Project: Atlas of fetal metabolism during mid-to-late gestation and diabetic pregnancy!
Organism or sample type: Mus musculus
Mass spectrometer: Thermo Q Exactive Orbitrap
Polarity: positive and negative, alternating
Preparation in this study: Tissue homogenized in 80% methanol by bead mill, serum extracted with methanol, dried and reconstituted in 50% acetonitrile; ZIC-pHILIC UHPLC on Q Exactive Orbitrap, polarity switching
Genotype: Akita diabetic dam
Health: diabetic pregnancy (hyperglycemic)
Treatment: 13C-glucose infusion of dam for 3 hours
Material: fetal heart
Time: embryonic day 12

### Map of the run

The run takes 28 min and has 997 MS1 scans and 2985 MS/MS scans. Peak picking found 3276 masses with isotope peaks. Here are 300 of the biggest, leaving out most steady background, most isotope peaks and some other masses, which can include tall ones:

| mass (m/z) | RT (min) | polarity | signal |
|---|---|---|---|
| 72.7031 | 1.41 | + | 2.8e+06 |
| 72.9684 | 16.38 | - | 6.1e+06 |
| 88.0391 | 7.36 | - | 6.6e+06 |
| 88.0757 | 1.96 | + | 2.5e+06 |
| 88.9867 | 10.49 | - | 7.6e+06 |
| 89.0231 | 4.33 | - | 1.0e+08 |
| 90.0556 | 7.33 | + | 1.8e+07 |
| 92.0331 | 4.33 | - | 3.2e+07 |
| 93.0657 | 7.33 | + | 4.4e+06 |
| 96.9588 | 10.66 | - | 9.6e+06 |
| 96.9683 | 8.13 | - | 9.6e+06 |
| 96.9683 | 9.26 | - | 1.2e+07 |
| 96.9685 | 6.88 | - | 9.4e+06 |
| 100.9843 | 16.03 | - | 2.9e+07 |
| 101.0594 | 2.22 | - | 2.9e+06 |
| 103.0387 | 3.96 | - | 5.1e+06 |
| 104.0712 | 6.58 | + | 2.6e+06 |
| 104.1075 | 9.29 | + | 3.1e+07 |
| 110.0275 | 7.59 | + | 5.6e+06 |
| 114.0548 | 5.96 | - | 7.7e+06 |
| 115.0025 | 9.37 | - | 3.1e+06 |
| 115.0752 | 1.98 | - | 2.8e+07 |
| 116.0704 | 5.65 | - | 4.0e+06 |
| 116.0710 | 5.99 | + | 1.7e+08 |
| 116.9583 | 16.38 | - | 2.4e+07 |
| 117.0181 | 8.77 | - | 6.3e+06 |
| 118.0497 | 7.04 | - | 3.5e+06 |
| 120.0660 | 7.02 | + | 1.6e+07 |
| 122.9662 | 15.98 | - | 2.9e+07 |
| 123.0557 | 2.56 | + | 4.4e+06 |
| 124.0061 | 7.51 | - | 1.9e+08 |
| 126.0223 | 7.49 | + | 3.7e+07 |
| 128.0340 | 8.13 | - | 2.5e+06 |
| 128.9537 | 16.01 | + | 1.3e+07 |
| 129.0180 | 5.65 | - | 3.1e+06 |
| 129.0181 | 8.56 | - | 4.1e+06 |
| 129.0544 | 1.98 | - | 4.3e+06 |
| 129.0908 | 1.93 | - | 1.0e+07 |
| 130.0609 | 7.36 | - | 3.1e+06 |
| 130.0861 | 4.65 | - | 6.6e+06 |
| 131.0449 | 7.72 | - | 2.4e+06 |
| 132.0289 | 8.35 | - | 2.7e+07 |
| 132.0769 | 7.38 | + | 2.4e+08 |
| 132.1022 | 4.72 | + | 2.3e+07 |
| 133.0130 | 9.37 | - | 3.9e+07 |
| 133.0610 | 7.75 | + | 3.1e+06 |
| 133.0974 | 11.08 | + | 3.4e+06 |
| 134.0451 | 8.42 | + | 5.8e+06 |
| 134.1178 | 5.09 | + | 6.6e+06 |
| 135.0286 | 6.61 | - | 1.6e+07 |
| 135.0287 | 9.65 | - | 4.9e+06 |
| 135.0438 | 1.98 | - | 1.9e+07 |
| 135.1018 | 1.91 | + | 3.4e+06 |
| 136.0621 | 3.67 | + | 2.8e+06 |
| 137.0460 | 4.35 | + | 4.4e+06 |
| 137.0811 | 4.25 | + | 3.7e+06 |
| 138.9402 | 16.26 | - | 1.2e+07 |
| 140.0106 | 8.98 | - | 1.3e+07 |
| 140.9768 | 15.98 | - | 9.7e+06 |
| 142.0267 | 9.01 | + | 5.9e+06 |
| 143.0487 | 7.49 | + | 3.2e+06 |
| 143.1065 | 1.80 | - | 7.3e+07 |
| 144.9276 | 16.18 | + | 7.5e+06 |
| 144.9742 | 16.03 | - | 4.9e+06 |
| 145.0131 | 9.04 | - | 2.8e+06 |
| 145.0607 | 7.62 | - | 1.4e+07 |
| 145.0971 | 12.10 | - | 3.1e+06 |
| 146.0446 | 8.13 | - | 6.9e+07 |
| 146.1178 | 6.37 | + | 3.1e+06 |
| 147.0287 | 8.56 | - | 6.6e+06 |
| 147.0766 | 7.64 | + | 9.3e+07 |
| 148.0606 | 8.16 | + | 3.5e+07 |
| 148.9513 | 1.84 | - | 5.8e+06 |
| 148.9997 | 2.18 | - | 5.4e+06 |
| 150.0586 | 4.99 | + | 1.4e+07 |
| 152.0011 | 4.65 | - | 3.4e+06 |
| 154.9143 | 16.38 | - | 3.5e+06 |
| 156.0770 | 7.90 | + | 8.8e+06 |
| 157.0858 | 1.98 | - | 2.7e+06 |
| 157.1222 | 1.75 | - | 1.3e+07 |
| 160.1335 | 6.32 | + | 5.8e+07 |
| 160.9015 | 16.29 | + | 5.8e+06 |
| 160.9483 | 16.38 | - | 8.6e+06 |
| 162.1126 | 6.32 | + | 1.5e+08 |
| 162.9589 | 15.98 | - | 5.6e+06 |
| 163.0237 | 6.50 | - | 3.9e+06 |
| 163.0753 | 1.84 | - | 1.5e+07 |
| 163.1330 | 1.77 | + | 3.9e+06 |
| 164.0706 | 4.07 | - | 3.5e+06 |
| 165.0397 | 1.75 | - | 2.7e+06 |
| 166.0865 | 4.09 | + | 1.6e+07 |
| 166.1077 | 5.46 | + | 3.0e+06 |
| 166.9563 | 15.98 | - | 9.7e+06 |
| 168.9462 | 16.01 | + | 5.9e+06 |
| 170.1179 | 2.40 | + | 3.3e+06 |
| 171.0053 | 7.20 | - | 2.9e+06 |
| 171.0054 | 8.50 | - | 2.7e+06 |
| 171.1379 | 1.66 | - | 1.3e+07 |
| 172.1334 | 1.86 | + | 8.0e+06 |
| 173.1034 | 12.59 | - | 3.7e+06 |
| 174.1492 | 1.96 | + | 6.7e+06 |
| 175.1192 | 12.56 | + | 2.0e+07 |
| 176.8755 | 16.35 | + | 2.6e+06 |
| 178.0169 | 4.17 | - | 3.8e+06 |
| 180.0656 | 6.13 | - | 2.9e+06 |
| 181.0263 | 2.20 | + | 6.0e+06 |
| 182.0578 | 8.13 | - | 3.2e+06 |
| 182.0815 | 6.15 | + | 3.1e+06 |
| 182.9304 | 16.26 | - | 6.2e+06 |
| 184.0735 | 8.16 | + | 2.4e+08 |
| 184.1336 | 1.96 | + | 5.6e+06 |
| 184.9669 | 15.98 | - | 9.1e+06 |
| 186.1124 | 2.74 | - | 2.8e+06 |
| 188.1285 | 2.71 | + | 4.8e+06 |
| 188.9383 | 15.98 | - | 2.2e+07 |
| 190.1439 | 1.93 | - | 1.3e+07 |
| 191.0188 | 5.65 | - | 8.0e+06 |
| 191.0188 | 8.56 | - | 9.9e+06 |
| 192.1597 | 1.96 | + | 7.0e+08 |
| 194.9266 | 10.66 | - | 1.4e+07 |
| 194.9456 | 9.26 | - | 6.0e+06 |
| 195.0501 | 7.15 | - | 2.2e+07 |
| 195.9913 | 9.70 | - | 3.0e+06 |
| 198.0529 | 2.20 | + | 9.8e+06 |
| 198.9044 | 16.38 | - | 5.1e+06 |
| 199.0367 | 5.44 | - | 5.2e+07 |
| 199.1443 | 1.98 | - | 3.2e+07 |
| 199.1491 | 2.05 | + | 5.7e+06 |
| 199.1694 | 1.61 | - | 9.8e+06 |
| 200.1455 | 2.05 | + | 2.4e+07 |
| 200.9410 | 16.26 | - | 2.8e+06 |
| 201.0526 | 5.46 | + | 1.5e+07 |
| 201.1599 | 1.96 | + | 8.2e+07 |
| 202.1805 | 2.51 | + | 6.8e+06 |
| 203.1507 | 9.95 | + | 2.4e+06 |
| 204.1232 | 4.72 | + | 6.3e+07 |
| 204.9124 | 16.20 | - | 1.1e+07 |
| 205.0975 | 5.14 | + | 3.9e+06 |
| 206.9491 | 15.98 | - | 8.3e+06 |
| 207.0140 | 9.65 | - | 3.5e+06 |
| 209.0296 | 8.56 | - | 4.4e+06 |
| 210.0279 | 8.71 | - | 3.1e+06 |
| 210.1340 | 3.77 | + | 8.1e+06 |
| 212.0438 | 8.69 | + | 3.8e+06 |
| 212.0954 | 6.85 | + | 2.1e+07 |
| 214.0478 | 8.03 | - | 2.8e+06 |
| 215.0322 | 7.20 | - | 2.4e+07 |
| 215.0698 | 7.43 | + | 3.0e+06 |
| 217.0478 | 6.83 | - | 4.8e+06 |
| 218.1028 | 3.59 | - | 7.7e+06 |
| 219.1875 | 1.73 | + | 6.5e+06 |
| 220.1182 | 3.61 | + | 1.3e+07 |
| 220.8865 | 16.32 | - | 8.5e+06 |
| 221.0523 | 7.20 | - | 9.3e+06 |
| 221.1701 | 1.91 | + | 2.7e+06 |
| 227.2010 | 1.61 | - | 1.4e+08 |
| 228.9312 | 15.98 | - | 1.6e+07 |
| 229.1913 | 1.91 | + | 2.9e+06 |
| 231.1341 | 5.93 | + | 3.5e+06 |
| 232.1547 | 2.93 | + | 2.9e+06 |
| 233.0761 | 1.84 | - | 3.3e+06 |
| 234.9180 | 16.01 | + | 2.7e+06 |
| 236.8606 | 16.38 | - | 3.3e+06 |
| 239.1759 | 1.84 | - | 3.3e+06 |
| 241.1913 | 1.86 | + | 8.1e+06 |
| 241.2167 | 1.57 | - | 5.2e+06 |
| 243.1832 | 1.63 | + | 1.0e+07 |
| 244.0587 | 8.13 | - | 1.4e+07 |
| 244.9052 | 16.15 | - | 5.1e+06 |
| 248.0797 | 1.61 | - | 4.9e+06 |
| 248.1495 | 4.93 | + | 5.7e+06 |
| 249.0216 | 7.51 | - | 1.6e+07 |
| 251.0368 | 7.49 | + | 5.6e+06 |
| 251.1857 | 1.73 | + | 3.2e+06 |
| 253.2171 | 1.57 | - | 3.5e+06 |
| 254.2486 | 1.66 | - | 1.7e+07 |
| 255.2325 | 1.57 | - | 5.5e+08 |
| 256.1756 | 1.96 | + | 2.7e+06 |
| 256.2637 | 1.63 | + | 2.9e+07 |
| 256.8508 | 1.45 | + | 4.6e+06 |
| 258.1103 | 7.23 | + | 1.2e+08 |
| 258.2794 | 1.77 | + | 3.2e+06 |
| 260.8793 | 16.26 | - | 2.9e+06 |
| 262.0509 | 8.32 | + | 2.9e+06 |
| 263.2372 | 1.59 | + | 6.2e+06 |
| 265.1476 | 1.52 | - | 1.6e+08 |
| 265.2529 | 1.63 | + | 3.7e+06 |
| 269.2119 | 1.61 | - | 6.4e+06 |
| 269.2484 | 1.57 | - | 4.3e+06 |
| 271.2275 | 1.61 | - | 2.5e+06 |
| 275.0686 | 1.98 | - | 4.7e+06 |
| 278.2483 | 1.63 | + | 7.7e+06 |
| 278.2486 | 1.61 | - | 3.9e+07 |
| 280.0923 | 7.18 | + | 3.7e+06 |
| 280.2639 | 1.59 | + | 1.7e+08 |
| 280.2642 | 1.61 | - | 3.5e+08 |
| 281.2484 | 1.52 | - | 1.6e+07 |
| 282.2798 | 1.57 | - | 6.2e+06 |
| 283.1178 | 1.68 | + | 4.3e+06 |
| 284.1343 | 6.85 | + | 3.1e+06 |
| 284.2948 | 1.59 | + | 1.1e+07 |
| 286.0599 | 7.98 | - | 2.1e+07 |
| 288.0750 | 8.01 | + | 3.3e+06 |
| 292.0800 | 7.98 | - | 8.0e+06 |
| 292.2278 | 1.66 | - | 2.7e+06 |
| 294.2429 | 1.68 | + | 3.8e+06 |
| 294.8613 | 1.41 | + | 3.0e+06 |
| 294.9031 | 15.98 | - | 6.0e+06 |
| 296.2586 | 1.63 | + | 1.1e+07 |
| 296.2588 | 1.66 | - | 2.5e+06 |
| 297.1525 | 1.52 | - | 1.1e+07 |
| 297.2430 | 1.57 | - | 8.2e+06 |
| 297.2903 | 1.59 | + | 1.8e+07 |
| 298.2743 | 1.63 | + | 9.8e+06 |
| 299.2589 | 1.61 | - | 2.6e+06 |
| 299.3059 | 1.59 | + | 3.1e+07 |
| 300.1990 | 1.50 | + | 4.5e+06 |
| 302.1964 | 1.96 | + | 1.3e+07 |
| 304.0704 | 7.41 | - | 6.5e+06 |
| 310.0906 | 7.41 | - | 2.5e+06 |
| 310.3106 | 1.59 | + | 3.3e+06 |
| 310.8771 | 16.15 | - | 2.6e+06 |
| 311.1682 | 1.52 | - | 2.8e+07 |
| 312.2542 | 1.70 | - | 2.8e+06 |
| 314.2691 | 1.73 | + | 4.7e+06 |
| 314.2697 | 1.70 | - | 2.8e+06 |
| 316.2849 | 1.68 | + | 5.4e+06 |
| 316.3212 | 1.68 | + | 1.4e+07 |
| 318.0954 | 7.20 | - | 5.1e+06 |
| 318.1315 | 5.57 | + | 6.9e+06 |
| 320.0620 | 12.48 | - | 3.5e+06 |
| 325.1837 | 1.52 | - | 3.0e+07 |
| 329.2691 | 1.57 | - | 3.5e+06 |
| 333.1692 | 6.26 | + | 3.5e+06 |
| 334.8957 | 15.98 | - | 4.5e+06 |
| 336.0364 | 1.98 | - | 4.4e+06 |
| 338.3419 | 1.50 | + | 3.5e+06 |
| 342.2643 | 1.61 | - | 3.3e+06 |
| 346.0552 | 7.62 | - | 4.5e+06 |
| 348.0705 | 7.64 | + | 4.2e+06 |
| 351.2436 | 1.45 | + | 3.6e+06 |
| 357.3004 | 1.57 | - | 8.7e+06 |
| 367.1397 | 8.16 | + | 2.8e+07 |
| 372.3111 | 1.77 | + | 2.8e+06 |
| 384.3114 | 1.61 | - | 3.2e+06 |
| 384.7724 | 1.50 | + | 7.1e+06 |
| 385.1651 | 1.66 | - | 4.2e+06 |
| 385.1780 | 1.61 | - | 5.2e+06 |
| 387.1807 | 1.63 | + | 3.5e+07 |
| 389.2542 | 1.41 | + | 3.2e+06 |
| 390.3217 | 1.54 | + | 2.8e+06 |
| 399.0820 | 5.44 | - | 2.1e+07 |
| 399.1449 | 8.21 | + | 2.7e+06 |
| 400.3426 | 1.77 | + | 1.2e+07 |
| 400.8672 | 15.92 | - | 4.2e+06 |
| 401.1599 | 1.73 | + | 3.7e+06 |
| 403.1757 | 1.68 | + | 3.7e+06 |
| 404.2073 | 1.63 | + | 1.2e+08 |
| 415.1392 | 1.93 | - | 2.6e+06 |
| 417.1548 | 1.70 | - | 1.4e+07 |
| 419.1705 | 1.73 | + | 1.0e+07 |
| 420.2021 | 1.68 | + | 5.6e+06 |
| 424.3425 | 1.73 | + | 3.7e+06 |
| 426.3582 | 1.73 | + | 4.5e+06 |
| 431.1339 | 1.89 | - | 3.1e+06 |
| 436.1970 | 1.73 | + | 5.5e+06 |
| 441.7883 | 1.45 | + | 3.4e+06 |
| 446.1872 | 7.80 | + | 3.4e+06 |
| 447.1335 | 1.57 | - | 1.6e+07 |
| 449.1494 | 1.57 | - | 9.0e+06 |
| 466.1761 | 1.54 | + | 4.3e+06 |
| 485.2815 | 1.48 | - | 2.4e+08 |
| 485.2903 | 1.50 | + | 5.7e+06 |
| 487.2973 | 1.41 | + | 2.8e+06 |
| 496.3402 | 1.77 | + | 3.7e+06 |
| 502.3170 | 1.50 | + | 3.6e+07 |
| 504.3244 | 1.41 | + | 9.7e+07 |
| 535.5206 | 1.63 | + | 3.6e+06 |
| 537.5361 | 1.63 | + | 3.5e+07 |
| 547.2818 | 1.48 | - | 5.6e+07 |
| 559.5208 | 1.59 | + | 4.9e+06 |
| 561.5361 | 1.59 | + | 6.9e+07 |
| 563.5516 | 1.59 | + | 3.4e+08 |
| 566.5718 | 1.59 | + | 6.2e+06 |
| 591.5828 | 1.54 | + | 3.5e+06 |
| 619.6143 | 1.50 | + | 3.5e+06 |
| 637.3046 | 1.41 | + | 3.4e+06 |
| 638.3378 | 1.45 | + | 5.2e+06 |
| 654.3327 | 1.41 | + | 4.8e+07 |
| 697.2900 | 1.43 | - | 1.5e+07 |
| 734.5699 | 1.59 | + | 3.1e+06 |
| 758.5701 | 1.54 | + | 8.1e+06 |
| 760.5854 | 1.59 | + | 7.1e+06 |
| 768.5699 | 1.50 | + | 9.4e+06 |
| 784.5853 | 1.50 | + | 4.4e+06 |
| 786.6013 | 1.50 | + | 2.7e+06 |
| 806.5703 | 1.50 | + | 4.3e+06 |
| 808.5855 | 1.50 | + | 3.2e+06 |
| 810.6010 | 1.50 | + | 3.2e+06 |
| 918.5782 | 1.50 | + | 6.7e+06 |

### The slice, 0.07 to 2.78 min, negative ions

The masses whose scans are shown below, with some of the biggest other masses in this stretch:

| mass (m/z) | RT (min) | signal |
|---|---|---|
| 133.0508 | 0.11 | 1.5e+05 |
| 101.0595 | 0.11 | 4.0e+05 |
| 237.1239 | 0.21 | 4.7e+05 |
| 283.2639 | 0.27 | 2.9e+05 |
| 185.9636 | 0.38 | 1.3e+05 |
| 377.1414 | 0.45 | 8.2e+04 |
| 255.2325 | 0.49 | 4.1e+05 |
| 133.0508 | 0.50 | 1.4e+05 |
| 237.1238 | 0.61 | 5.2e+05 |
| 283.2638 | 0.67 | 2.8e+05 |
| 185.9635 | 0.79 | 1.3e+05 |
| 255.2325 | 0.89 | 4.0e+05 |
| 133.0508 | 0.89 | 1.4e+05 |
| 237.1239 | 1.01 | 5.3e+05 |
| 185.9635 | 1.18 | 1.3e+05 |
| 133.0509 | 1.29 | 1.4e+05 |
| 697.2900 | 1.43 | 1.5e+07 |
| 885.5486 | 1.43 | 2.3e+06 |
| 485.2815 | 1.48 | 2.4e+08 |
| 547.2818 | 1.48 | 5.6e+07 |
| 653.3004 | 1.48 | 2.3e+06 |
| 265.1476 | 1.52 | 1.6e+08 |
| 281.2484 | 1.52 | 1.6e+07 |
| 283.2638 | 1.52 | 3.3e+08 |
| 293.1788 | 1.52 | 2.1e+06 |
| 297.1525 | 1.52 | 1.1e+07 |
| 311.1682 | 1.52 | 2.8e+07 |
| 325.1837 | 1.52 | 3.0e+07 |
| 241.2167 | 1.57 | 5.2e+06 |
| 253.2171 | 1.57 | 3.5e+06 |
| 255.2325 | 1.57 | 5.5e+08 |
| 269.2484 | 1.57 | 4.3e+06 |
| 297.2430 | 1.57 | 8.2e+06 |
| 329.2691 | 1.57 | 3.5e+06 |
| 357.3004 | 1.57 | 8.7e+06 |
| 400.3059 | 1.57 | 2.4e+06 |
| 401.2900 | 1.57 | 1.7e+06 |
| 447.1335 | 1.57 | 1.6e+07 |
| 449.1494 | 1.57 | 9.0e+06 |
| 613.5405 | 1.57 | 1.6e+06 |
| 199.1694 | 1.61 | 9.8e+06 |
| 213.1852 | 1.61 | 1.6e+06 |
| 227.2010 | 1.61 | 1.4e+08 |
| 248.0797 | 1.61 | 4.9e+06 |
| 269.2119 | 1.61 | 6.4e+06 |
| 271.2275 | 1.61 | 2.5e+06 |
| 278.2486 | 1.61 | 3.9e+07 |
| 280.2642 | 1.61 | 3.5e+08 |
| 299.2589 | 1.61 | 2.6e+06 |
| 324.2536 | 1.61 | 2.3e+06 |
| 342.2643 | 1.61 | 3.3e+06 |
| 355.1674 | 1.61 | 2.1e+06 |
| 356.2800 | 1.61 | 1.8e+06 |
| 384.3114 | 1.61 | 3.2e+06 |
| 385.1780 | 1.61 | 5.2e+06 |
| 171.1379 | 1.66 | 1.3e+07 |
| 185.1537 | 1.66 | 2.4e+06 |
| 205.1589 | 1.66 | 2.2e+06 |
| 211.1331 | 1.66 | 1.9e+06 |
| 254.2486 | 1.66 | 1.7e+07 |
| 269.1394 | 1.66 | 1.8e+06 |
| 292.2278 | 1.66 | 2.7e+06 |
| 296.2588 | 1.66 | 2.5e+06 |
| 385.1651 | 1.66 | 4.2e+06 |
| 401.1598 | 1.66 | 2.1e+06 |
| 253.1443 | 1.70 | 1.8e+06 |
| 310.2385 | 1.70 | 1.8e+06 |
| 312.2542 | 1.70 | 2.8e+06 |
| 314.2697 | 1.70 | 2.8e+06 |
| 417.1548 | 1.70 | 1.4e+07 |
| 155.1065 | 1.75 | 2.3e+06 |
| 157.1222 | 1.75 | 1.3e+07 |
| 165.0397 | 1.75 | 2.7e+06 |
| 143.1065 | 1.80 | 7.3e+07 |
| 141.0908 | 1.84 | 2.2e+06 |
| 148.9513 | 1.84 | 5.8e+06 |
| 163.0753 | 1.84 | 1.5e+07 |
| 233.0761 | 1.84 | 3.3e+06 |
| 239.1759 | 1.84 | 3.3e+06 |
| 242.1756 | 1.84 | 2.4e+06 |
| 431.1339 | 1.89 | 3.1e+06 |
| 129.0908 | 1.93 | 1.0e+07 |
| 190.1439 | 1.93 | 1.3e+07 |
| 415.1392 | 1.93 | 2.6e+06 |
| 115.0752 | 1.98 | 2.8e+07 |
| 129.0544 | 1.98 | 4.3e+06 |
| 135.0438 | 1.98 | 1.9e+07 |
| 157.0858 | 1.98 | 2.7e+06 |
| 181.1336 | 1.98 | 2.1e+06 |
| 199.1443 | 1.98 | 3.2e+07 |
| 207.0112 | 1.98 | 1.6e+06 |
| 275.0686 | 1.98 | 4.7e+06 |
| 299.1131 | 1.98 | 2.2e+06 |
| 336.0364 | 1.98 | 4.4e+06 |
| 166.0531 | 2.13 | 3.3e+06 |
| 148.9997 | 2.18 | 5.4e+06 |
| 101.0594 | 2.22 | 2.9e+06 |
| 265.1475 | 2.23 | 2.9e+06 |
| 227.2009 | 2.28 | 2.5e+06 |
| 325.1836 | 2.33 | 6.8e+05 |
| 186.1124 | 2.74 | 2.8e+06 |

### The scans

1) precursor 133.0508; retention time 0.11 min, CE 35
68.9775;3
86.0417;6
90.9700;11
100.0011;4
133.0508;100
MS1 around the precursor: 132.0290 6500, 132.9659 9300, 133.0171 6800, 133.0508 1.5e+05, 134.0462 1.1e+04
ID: Composition C5H9O4-; not identified further.

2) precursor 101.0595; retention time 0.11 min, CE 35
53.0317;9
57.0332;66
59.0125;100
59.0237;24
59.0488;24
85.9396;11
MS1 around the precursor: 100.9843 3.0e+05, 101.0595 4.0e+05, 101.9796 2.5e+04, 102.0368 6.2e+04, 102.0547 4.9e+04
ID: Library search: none. No formula scored well. Losses from the precursor: C2H2O to 59.0488, C3H6 to 59.0125.

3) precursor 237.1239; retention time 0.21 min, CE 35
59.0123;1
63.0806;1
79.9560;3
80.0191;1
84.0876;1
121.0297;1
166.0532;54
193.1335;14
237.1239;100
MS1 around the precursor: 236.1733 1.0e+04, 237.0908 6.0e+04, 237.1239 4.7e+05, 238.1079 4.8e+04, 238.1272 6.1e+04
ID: Ion formula probably C12H17N2O3-. This scan alone may not settle the call.

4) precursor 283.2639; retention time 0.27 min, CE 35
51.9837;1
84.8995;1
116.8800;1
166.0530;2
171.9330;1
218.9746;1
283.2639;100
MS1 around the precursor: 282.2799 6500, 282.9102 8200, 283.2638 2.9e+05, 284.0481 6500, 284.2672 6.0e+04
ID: Ion formula probably C18H35O2-.

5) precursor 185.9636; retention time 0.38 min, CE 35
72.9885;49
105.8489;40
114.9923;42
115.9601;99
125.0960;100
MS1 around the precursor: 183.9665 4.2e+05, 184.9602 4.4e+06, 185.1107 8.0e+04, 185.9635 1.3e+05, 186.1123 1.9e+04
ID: Reads as inorganic or metal-containing ion. This scan alone may not settle the call.

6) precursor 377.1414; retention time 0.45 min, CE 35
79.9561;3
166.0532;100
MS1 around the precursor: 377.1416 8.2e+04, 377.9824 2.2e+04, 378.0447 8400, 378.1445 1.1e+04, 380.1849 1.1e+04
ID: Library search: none. Candidate ion formulas, none certain: C24H17N4O-, score 0.19.

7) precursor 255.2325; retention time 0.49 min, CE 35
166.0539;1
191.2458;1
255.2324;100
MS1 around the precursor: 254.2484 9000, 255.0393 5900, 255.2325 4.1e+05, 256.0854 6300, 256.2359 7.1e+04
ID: Composition C16H31O2-; not identified further. This scan alone may not settle the call.

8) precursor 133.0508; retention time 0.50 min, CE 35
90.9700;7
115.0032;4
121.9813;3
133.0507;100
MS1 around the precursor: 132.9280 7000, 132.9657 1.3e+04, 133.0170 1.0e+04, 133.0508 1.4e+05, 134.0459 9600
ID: Composition C5H9O4-; not identified further.

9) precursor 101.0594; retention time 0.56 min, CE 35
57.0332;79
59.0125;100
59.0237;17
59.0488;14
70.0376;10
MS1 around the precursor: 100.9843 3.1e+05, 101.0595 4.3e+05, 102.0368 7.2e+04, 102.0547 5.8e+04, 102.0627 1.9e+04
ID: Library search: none. No formula scored well. Losses from the precursor: C2H2O to 59.0488, C3H6 to 59.0125.

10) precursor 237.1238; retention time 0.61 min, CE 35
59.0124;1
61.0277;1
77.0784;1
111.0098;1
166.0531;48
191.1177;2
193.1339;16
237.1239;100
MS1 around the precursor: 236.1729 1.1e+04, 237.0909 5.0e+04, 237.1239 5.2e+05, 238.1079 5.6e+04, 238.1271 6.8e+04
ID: Ion formula probably C12H17N2O3-. This scan alone may not settle the call.

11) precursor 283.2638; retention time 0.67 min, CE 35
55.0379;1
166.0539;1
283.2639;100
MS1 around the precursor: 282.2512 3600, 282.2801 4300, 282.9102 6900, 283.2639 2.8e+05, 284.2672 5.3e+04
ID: Composition C18H35O2-; not identified further. This scan alone may not settle the call.

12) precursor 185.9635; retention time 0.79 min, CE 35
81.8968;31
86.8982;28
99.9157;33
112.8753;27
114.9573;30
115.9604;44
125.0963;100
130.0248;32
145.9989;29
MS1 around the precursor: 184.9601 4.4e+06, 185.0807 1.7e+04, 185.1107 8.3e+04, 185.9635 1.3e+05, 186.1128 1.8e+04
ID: Reads as inorganic or metal-containing ion.

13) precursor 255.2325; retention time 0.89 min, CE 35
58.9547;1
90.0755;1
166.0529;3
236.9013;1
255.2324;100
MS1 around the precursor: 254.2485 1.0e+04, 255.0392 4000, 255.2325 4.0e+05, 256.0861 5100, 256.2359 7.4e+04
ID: Ion formula probably C16H31O2-.

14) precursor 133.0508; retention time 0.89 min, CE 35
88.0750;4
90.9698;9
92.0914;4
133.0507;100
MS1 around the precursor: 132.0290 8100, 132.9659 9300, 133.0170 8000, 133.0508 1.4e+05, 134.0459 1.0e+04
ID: Composition C5H9O4-; not identified further.

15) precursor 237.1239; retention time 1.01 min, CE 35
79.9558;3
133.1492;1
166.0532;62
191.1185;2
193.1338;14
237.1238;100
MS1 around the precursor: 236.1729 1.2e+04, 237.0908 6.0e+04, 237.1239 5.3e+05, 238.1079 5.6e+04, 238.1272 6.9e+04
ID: Ion formula probably C12H17N2O3-. This scan alone may not settle the call.

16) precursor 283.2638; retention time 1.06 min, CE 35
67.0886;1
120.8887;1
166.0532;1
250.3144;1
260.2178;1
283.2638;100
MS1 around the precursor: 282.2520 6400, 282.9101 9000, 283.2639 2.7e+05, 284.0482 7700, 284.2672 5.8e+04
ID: Ion formula probably C18H35O2-.

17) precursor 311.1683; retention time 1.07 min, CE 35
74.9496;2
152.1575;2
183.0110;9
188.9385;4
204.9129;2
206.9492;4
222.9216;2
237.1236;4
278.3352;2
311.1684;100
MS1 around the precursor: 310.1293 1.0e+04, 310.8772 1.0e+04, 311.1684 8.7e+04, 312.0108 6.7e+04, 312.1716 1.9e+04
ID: Ion formula probably C17H27O3S-. This spectrum alone may not be enough to confirm it.

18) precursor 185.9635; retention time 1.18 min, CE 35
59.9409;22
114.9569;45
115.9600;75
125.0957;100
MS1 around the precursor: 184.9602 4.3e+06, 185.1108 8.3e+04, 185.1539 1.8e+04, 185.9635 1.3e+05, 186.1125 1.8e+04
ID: Reads as inorganic or metal-containing ion. This scan alone may not settle the call.

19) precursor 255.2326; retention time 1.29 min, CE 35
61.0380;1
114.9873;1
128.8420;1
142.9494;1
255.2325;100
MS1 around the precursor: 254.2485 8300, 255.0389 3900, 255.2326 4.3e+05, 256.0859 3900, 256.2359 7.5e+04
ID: Ion formula probably C16H31O2-.

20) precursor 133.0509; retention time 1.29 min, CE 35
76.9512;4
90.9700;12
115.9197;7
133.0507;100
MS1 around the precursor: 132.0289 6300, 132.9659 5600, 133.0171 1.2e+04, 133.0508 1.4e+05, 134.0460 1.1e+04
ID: Composition C5H9O4-; not identified further.

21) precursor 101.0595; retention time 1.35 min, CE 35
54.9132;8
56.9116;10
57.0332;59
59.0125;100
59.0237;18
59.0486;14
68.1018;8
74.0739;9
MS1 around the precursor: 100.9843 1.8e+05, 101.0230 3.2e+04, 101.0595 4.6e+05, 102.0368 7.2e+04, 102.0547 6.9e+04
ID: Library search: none. No formula scored well. Losses from the precursor: C2H2O to 59.0486, C3H6 to 59.0125.

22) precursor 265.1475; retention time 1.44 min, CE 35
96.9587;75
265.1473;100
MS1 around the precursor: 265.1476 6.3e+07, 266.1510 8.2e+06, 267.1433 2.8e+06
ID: Likely formula C12H26O4S ([M-H]-, ion C12H25O4S-).

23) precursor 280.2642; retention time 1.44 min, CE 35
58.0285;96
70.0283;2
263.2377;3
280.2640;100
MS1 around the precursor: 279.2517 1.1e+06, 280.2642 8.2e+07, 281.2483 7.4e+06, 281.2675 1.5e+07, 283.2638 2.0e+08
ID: Composition C18H34NO-; not identified further.

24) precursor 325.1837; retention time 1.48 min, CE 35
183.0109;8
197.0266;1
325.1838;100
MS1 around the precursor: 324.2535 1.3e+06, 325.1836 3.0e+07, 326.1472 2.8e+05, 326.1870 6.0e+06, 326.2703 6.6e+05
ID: Composition C18H29O3S-; not identified further. This scan alone may not settle the call.

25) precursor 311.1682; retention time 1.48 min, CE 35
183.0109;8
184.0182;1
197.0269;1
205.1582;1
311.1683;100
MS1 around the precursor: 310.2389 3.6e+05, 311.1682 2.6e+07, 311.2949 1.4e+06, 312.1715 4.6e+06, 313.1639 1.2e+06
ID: Ion formula probably C17H27O3S-. This scan alone may not settle the call.

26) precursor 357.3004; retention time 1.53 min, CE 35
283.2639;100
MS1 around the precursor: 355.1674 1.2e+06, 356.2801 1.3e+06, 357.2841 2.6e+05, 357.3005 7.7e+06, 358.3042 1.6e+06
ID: Composition C21H41O4-; not identified further. This scan alone may not settle the call.
Annotated peaks: 283.2639: C18H35O2- (loss of C3H6O2)

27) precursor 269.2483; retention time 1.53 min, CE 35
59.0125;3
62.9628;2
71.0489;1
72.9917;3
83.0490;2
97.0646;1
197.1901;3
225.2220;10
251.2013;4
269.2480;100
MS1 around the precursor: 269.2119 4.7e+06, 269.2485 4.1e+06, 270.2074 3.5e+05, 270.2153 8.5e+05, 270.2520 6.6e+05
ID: Ion formula probably C17H33O2-. The spectrum may be mixed.

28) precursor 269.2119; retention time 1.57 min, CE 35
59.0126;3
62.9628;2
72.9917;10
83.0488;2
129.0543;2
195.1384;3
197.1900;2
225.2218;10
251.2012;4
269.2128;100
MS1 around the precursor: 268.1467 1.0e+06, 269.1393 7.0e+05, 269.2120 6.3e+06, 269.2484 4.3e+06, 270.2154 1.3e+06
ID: Ion formula probably C16H29O3-.

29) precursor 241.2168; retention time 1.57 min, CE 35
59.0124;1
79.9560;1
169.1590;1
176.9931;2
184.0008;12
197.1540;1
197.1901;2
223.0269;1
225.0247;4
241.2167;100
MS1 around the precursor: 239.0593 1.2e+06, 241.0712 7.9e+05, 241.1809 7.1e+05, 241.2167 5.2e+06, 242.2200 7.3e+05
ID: Ion formula probably C15H29O2-.

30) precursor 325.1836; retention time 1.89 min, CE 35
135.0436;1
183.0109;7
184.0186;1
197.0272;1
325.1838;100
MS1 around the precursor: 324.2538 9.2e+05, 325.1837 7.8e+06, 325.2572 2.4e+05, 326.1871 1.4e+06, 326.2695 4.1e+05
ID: Composition C18H29O3S-; not identified further. This scan alone may not settle the call.

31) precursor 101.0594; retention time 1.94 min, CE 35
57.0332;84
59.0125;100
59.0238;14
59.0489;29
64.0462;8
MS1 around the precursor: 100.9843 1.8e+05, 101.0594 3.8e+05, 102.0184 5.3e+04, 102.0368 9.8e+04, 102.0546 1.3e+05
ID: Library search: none. No formula scored well. Losses from the precursor: C2H2O to 59.0489, C3H6 to 59.0125.

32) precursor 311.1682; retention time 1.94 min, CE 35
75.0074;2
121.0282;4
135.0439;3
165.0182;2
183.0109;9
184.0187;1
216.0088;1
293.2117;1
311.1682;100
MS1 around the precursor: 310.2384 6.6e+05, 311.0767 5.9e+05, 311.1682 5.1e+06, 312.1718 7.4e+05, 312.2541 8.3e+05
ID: Ion formula probably C17H27O3S-. This scan alone may not settle the call.

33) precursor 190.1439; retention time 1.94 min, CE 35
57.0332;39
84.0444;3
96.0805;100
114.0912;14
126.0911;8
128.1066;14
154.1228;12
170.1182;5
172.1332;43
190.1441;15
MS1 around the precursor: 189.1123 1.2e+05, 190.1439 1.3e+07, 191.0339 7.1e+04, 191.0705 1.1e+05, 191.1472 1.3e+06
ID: Composition C9H20NO3-; not identified further.

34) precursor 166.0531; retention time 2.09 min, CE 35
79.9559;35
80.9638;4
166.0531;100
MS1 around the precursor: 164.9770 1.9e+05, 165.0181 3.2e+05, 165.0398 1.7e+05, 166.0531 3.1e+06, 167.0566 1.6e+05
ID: Reads as inorganic or metal-containing ion. This scan alone may not settle the call.

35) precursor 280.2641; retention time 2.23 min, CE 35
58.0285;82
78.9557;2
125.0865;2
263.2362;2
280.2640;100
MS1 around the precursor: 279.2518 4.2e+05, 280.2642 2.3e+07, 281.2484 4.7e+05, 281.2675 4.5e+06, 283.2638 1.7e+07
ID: Ion formula probably C18H34NO-.

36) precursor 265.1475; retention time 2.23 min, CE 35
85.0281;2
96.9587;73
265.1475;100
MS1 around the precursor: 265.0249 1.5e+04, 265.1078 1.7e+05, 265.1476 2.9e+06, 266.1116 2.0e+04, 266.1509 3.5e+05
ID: Ion formula probably C12H25O4S-. This spectrum alone may not be enough to confirm it.

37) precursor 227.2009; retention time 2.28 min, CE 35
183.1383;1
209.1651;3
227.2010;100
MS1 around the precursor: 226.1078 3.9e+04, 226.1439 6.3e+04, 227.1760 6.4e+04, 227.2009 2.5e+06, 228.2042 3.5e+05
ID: Ion formula probably C14H27O2-. This scan alone may not settle the call.

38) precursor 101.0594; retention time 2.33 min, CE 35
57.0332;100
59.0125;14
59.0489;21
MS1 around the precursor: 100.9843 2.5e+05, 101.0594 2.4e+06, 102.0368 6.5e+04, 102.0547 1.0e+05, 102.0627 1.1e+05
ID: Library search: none. No formula scored well. Losses from the precursor: C2H2O to 59.0489, C3H6 to 59.0125.

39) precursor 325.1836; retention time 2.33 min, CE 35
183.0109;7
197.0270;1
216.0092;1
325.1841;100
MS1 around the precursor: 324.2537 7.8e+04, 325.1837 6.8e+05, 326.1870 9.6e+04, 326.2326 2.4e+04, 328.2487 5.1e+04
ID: Composition C18H29O3S-; not identified further. This scan alone may not settle the call.

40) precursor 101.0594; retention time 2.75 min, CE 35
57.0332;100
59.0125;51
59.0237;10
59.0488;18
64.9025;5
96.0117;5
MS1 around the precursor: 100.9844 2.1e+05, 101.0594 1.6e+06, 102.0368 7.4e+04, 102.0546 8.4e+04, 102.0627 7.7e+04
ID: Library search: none. No formula scored well. Losses from the precursor: C2H2O to 59.0488, C3H6 to 59.0125.

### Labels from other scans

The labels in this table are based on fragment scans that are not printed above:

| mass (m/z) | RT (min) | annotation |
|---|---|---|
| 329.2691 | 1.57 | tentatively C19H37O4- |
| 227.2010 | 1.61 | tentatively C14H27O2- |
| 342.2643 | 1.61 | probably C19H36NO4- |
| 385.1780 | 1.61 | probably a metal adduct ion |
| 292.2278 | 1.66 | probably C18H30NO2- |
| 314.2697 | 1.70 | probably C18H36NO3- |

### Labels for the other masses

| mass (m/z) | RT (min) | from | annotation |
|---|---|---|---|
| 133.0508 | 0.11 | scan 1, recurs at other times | probably C5H9O4- (perhaps background, or a peak's tail) |
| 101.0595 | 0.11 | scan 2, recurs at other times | unknown (perhaps background, or a peak's tail) |
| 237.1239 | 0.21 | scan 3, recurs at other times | tentatively C12H17N2O3- (perhaps background, or a peak's tail) |
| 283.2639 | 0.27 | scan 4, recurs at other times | tentatively C18H35O2- (perhaps background, or a peak's tail) |
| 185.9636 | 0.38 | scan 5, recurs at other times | probably an inorganic or metal-containing ion (perhaps background, or a peak's tail) |
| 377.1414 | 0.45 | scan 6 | unknown |
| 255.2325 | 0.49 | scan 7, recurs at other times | probably C16H31O2- (perhaps background, or a peak's tail) |
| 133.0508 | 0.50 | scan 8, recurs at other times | probably C5H9O4- (perhaps background, or a peak's tail) |
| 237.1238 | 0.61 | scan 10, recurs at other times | tentatively C12H17N2O3- (perhaps background, or a peak's tail) |
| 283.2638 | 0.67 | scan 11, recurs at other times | probably C18H35O2- (perhaps background, or a peak's tail) |
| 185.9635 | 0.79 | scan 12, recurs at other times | probably an inorganic or metal-containing ion (perhaps background, or a peak's tail) |
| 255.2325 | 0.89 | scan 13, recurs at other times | tentatively C16H31O2- (perhaps background, or a peak's tail) |
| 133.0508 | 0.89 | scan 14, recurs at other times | probably C5H9O4- (perhaps background, or a peak's tail) |
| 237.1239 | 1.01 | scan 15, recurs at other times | tentatively C12H17N2O3- (perhaps background, or a peak's tail) |
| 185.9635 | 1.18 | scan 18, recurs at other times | probably an inorganic or metal-containing ion (perhaps background, or a peak's tail) |
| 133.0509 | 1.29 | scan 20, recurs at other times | probably C5H9O4- (perhaps background, or a peak's tail) |
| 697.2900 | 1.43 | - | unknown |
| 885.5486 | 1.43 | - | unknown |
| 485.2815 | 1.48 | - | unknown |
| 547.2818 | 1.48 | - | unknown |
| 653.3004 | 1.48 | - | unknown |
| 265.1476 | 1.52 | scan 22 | probably C12H26O4S [M-H]- |
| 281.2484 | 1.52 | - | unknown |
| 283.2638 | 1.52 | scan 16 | tentatively C18H35O2- |
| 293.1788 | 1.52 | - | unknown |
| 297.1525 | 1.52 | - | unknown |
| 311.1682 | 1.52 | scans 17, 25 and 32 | tentatively C17H27O3S- |
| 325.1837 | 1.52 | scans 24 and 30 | probably C18H29O3S- |
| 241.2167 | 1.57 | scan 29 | tentatively C15H29O2- |
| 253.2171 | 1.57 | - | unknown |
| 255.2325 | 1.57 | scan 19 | tentatively C16H31O2- |
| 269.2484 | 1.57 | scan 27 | tentatively C17H33O2- (the spectrum may be mixed) |
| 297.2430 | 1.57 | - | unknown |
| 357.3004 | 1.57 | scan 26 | probably C21H41O4- |
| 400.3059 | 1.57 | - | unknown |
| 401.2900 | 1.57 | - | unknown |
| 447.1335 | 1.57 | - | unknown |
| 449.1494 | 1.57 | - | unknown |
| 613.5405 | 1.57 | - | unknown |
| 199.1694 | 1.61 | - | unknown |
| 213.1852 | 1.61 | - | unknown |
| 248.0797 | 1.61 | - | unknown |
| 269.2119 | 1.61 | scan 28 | tentatively C16H29O3- |
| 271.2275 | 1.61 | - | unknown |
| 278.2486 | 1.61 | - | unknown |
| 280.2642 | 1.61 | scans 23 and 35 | probably C18H34NO- |
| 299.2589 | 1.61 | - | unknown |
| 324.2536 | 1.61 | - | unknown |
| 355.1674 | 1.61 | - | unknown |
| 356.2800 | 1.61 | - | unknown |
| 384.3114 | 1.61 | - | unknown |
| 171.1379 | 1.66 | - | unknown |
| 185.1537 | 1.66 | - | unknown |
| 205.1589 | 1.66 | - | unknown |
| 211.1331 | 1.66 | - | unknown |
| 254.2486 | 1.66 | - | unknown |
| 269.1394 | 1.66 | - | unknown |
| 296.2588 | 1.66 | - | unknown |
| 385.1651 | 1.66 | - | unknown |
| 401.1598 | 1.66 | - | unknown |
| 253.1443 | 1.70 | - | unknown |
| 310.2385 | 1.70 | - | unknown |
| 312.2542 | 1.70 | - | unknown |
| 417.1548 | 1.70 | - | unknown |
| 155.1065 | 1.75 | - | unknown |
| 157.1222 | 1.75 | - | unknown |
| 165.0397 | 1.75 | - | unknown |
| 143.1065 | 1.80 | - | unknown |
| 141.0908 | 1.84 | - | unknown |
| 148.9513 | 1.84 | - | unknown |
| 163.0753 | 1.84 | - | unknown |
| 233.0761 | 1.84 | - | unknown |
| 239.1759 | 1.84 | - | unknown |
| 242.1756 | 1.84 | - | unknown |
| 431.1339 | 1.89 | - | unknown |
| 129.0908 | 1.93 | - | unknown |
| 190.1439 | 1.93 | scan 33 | probably C9H20NO3- |
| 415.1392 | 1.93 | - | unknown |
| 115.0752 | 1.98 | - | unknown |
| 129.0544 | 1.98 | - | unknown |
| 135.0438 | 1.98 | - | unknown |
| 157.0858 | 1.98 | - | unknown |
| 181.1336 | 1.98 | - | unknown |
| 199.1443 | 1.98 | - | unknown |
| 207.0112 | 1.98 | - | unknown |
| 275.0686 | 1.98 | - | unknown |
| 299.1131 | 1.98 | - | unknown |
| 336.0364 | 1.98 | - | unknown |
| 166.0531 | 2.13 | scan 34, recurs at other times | probably an inorganic or metal-containing ion (perhaps background, or a peak's tail) |
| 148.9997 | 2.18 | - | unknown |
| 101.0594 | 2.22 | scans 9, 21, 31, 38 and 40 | unknown |
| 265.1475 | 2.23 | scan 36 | tentatively C12H25O4S- |
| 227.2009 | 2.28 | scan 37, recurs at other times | tentatively C14H27O2- (perhaps background, or a peak's tail) |
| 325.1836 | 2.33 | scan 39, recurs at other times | probably C18H29O3S- (perhaps background, or a peak's tail) |
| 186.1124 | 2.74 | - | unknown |